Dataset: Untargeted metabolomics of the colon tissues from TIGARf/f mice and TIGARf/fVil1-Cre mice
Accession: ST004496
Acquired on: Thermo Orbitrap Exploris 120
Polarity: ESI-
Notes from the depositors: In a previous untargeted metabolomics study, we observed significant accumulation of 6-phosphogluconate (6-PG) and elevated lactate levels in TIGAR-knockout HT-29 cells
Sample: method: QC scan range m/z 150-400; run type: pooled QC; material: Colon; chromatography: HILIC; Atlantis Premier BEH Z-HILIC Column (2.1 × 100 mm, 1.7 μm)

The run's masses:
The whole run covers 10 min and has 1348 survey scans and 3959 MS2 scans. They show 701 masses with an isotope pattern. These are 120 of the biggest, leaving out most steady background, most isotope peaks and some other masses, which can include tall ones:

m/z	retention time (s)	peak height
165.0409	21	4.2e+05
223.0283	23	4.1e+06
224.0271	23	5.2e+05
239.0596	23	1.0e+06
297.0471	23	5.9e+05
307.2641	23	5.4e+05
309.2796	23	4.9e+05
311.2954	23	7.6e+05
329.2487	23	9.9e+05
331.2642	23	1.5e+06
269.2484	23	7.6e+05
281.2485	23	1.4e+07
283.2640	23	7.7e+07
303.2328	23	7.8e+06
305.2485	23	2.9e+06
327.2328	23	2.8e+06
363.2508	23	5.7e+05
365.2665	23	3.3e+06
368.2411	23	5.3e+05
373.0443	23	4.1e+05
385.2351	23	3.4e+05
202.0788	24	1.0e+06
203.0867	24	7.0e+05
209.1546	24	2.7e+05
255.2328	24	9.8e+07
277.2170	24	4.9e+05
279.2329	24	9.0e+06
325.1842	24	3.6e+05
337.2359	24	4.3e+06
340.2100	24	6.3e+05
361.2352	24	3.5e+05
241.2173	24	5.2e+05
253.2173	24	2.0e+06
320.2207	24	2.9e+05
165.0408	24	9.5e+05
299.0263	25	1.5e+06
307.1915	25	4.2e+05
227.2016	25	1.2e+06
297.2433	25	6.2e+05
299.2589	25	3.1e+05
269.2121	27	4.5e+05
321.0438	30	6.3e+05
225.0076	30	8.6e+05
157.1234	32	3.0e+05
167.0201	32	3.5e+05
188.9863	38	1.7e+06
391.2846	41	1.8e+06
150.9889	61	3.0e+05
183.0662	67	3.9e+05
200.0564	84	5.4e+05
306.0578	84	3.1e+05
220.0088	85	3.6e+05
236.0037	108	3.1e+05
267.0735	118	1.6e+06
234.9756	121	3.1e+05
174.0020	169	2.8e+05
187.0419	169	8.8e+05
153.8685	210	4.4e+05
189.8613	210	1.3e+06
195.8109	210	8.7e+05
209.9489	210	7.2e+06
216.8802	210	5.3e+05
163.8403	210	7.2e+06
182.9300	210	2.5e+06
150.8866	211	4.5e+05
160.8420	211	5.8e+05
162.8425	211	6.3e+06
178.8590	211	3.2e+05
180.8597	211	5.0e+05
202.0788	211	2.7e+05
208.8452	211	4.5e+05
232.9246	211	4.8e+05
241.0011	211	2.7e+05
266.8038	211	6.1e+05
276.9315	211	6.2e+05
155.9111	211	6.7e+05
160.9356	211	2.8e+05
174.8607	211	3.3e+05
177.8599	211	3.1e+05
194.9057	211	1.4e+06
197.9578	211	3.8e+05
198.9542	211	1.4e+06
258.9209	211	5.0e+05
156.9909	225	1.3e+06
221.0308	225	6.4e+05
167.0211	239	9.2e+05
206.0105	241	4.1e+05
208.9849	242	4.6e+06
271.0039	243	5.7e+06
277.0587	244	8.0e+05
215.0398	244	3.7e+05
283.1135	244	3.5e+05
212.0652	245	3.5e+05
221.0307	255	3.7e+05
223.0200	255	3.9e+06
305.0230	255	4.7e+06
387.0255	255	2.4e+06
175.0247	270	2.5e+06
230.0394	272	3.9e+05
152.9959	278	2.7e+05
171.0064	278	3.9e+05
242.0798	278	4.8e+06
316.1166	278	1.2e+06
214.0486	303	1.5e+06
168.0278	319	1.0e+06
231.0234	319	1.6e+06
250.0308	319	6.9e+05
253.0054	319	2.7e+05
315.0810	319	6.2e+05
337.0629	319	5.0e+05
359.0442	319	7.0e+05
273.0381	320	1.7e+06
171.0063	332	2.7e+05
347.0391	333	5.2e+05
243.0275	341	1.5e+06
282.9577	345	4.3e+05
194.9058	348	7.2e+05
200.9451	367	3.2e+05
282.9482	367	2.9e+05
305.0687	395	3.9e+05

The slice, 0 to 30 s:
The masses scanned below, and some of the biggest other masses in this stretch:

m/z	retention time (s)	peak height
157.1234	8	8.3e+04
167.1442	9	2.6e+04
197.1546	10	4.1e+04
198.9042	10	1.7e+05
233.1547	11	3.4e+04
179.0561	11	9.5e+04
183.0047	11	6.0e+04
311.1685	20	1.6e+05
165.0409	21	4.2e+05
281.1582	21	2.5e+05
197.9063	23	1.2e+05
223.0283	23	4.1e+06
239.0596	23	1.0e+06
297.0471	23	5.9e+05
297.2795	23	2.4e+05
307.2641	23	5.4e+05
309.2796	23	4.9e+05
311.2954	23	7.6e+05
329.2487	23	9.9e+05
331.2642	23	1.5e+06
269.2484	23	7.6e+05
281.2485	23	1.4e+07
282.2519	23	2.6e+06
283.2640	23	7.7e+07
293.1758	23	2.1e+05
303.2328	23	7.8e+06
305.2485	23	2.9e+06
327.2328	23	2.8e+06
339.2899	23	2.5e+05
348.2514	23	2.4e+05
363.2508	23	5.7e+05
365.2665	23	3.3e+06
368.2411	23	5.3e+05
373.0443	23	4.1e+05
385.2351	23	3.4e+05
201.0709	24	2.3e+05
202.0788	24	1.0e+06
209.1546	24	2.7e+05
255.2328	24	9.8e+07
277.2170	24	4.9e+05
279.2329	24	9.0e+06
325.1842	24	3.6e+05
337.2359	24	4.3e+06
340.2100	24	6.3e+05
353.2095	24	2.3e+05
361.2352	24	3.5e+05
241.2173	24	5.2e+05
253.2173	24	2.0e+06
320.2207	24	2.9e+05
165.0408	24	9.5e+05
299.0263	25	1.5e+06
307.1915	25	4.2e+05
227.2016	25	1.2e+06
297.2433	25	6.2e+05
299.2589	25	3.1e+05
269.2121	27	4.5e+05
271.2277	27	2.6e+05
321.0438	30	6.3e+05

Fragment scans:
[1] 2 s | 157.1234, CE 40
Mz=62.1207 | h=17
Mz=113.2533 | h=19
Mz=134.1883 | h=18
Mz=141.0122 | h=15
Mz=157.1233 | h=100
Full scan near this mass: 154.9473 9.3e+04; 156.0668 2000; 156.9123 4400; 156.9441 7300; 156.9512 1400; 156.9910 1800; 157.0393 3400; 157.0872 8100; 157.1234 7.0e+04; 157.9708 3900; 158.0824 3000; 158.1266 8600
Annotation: Best ion formula, uncertain: C9H17O2-. This scan alone may not settle the call.

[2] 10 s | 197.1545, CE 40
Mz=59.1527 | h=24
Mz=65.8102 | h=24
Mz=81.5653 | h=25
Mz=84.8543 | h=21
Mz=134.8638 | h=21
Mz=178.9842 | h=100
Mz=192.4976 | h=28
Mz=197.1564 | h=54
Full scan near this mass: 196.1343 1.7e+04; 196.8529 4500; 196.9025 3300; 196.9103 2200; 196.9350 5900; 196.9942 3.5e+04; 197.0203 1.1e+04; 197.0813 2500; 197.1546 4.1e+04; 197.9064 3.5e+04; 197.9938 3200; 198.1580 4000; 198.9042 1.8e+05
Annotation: Best ion formula, uncertain: C12H21O2-. Some main peaks are unassigned, so the spectrum may be mixed. The spectrum may be mixed.

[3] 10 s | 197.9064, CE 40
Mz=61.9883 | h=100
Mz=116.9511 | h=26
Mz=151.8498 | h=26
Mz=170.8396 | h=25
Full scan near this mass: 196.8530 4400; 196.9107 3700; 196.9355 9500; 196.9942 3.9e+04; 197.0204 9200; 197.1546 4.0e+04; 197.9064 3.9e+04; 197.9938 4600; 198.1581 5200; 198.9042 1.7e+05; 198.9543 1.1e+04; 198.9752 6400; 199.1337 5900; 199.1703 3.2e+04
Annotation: Reads as inorganic or metal-containing ion.

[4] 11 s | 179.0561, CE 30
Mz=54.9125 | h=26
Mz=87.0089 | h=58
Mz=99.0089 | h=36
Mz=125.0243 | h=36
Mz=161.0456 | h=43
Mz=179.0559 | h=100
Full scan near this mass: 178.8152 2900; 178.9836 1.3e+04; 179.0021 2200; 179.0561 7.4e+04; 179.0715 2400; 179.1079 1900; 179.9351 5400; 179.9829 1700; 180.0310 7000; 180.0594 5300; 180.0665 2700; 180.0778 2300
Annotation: Likely formula C6H12O6 ([M-H]-, ion C6H11O6-).
Chance of each structure for C6H12O6 [M-H]-: myo-Inositol, OC1C(O)C(O)C(O)C(O)C1O (0.37); none of these (0.63)
Assigned peaks: 87.0089 C3H3O3- loss of C3H8O3; 99.0089 C4H3O3-; 125.0243 C6H5O3- loss of 3 H2O; 161.0456 C6H9O5- loss of H2O; 179.0559 C6H11O6- precursor

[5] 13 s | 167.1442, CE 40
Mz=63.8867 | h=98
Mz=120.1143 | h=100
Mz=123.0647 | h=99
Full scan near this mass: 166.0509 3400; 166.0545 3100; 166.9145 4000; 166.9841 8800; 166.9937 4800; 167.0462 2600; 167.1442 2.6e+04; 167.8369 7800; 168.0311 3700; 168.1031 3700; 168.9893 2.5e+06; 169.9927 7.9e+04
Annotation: Best ion formula, uncertain: C11H19O-. Some main peaks are unassigned, so the spectrum may be mixed. The spectrum may be mixed.

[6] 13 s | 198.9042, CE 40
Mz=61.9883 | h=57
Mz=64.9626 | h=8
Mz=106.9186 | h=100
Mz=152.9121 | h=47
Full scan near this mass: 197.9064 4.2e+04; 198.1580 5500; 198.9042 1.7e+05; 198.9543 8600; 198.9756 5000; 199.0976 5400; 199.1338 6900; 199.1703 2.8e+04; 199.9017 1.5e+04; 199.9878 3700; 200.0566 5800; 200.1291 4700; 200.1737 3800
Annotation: Reads as inorganic or metal-containing ion.

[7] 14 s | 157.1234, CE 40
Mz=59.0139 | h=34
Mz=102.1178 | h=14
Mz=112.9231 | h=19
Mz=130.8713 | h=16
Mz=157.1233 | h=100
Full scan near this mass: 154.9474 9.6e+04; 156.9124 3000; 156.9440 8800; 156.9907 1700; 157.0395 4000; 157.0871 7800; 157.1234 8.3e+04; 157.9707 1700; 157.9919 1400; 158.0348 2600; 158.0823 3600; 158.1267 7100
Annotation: Likely formula C9H18O2 ([M-H]-, ion C9H17O2-).

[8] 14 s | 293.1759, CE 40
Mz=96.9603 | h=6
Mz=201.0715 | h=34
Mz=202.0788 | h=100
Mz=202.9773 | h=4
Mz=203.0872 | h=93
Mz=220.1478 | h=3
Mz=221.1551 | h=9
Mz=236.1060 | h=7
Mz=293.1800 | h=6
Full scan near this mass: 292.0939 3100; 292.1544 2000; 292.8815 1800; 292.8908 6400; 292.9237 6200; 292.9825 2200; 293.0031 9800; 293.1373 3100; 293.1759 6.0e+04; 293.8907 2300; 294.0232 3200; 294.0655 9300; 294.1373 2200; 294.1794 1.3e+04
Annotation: Best ion formula, uncertain: C17H25O4-. Some main peaks are unassigned, so the spectrum may be mixed.

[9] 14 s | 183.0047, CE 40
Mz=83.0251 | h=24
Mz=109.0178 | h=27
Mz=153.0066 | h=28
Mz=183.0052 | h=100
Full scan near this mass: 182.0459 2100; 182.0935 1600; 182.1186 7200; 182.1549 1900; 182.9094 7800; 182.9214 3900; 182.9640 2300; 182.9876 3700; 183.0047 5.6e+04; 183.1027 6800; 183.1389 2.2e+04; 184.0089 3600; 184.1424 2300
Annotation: The ion is C6H3N2O5-.
Assigned peaks: 83.0251 C3H3N2O- loss of C3O4; 109.0178 C5H3NO2-•; 183.0052 C6H3N2O5- precursor

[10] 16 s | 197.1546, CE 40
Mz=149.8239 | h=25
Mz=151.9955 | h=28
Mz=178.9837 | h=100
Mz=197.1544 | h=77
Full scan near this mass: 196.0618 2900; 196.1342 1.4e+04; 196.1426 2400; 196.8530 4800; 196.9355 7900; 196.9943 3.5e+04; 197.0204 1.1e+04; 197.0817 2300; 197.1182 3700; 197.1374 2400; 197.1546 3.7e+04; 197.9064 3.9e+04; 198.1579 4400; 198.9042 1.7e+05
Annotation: The ion is C12H21O2-. Some main peaks are unassigned, so the spectrum may be mixed. The spectrum may be mixed.

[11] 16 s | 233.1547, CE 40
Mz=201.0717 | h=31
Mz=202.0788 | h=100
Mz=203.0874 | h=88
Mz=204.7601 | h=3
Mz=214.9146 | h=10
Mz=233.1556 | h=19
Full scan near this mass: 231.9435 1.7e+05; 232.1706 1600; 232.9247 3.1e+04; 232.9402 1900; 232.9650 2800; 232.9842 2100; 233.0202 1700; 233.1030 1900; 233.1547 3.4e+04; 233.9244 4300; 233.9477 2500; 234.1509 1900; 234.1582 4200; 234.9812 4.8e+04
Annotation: Best ion formula, uncertain: C15H21O2-. Some main peaks are unassigned, so the spectrum may be mixed. The spectrum may be mixed.

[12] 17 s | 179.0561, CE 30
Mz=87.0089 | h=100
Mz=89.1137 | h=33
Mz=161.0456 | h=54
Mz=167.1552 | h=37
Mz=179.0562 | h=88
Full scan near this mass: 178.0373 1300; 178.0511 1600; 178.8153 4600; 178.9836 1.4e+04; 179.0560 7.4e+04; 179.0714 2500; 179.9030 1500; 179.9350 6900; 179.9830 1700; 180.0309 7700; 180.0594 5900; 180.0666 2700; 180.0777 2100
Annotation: Likely formula C6H12O6 ([M-H]-, ion C6H11O6-).
Chance of each structure for C6H12O6 [M-H]-: myo-Inositol, OC1C(O)C(O)C(O)C(O)C1O (0.34); none of these (0.66)
Assigned peaks: 87.0089 C3H3O3- loss of C3H8O3; 161.0456 C6H9O5- loss of H2O; 179.0562 C6H11O6- precursor

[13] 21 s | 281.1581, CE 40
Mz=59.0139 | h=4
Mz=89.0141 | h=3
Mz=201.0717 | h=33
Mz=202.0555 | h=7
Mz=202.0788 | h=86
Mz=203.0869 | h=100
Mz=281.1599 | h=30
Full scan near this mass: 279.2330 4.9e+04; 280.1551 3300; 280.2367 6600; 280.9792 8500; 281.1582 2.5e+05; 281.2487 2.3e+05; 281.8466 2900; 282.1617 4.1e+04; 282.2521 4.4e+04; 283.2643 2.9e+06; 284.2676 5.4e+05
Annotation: Reads as calcium adduct ion (CaC18H25-). The spectrum may be mixed.

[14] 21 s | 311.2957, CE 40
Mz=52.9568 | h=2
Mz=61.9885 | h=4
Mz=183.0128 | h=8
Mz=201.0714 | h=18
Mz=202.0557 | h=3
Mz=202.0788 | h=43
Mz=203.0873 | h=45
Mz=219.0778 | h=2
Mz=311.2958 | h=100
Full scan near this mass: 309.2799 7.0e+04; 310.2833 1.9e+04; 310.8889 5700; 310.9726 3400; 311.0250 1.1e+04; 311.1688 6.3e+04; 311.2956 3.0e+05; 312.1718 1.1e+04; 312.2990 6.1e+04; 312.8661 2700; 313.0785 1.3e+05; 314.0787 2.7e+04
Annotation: Likely formula C20H40O2 ([M-H]-, ion C20H39O2-).

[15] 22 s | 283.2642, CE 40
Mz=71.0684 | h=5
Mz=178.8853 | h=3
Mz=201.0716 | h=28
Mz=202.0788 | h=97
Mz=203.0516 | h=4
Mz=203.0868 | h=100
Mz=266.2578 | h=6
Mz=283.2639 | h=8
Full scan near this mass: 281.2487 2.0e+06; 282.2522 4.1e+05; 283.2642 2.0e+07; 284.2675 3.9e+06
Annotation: The ion is C18H35O2-. Some main peaks are unassigned, so the spectrum may be mixed.

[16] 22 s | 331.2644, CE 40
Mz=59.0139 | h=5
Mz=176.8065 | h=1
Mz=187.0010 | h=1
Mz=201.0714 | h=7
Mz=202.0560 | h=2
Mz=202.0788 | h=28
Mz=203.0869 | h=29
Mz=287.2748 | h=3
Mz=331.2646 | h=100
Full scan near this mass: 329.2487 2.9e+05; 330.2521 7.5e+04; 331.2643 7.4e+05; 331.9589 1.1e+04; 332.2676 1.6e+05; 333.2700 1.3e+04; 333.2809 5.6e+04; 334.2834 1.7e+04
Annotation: The ion is C22H35O2-.

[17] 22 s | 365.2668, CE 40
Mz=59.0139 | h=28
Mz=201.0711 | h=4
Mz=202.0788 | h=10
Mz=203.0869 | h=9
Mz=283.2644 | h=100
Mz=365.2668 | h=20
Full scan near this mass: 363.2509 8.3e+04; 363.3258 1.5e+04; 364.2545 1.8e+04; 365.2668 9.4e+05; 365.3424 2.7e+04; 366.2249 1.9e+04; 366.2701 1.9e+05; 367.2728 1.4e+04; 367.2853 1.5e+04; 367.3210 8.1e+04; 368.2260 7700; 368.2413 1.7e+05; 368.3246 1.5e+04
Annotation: Tentative formulas, best first: C20H36F3O2- 0.15.

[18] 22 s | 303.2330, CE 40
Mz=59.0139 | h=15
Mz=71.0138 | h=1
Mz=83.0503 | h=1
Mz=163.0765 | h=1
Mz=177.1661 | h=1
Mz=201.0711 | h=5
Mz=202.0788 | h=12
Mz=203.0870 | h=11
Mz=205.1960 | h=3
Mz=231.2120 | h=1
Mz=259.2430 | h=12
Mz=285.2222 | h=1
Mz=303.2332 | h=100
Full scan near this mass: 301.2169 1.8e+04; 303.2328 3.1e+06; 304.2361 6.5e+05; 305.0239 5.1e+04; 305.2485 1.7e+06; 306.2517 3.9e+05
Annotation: Likely formula C20H32O2 ([M-H]-, ion C20H31O2-). Class: Fatty Acyls.
Assigned peaks: 59.0139 C2H3O2-; 83.0503 C5H7O-; 205.1960 C15H25- loss of C5H6O2; 231.2120 C17H27- loss of C3H4O2; 259.2430 C19H31- loss of CO2; 285.2222 C20H29O- loss of H2O; 303.2332 C20H31O2- precursor

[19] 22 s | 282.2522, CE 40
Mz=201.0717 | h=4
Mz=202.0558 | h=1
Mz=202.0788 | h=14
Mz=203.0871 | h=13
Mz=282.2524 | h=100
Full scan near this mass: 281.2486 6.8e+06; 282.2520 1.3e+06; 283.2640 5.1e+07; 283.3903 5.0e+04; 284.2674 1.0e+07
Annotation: The ion is C18H33O2-. The selected precursor is its M+1 isotope peak.

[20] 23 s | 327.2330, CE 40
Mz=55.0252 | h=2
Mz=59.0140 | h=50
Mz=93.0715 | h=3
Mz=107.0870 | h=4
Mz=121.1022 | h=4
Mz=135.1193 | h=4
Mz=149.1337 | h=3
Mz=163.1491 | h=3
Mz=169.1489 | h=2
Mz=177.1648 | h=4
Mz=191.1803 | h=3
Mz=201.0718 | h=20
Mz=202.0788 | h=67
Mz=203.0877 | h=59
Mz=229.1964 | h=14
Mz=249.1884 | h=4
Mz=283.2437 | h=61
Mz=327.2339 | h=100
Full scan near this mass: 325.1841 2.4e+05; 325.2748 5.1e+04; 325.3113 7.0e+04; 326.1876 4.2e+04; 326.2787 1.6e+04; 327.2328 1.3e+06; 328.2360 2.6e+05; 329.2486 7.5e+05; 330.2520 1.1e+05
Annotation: The ion is C22H31O2-.

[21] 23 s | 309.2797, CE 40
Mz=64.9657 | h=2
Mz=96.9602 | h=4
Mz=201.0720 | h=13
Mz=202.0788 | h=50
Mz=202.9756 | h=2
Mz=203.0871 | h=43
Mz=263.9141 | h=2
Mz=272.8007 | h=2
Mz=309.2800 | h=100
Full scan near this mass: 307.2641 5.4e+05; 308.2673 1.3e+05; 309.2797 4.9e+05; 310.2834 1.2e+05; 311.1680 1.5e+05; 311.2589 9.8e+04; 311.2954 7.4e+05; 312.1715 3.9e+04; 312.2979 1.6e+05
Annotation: Likely formula C20H38O2 ([M-H]-, ion C20H37O2-). Some main peaks are unassigned, so the spectrum may be mixed.

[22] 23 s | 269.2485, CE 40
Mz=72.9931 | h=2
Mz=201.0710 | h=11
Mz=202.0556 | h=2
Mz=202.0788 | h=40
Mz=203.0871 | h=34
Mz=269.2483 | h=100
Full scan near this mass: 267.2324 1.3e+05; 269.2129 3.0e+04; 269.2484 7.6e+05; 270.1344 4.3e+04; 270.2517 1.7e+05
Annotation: Best ion formula, uncertain: C17H33O2-.

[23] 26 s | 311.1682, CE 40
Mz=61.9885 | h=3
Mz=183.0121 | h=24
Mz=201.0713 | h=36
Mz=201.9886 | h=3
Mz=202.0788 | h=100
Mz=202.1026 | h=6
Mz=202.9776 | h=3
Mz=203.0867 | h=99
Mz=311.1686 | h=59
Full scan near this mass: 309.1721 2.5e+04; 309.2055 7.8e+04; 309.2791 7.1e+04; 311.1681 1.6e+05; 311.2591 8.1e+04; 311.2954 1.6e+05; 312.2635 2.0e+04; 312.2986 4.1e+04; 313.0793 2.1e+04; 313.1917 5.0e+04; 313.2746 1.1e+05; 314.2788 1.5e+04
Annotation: Best ion formula, uncertain: C17H27O3S-. Some main peaks are unassigned, so the spectrum may be mixed. The spectrum may be mixed.

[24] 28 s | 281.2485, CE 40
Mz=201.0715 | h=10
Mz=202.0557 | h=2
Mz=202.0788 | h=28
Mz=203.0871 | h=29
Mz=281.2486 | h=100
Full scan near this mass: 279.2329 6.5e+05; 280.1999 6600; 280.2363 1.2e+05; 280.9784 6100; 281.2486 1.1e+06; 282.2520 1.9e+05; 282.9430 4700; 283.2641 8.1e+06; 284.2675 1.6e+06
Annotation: The ion is C18H33O2-.

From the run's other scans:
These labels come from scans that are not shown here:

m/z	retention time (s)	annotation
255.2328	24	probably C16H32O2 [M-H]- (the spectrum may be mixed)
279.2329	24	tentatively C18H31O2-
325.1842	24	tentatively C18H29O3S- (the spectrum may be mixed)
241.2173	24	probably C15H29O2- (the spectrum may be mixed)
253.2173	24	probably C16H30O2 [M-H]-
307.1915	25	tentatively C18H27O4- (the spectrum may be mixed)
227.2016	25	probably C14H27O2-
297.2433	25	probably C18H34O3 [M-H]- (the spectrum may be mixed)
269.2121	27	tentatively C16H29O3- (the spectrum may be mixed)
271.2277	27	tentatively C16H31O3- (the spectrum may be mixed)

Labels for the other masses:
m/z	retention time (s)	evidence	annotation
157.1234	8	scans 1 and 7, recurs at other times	probably C9H18O2 [M-H]- (perhaps background, or a peak's tail)
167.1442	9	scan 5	tentatively C11H19O- (the spectrum may be mixed)
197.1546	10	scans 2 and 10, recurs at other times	tentatively C12H21O2- (the spectrum may be mixed) (perhaps background, or a peak's tail)
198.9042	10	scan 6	probably an inorganic or metal-containing ion
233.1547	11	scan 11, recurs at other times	tentatively C15H21O2- (the spectrum may be mixed) (perhaps background, or a peak's tail)
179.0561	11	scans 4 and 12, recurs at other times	probably C6H12O6 [M-H]- (perhaps background, or a peak's tail)
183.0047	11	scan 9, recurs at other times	C6H3N2O5- (perhaps background, or a peak's tail)
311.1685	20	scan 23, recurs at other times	tentatively C17H27O3S- (the spectrum may be mixed) (perhaps background, or a peak's tail)
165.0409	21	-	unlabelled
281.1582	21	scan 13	probably a calcium adduct ion
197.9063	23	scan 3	probably an inorganic or metal-containing ion
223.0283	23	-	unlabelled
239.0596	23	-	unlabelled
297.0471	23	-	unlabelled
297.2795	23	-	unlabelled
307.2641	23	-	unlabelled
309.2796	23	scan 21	probably C20H38O2 [M-H]- (the spectrum may be mixed)
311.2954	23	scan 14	probably C20H40O2 [M-H]-
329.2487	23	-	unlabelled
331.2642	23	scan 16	probably C22H35O2-
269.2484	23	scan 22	tentatively C17H33O2-
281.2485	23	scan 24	probably C18H33O2-
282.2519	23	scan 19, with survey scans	probably an isotope peak of 281.2485
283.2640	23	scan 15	probably C18H35O2- (the spectrum may be mixed)
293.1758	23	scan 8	tentatively C17H25O4- (the spectrum may be mixed)
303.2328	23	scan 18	probably C20H32O2 [M-H]-
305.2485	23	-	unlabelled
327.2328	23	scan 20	probably C22H31O2-
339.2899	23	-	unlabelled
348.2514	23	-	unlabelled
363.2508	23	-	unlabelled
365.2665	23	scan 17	unlabelled
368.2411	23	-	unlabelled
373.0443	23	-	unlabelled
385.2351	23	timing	probably [M-H+CH3COONa]- of the molecule that gives 303.2328 (C20H32O2)
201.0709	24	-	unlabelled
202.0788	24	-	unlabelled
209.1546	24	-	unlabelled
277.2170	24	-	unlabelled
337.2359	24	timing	probably [M-H+CH3COONa]- of the molecule that gives 255.2328 (C16H32O2)
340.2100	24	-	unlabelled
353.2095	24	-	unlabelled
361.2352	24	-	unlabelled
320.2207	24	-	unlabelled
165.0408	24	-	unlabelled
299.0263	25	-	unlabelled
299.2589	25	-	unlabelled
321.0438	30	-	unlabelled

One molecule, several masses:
- At 23 s, 2 masses probably come from one molecule, C20H32O2: 303.2328 [M-H]- and 385.2351 [M-H+CH3COONa]-.
- At 24 s, 2 masses probably come from one molecule, C16H32O2: 255.2328 [M-H]- and 337.2359 [M-H+CH3COONa]-.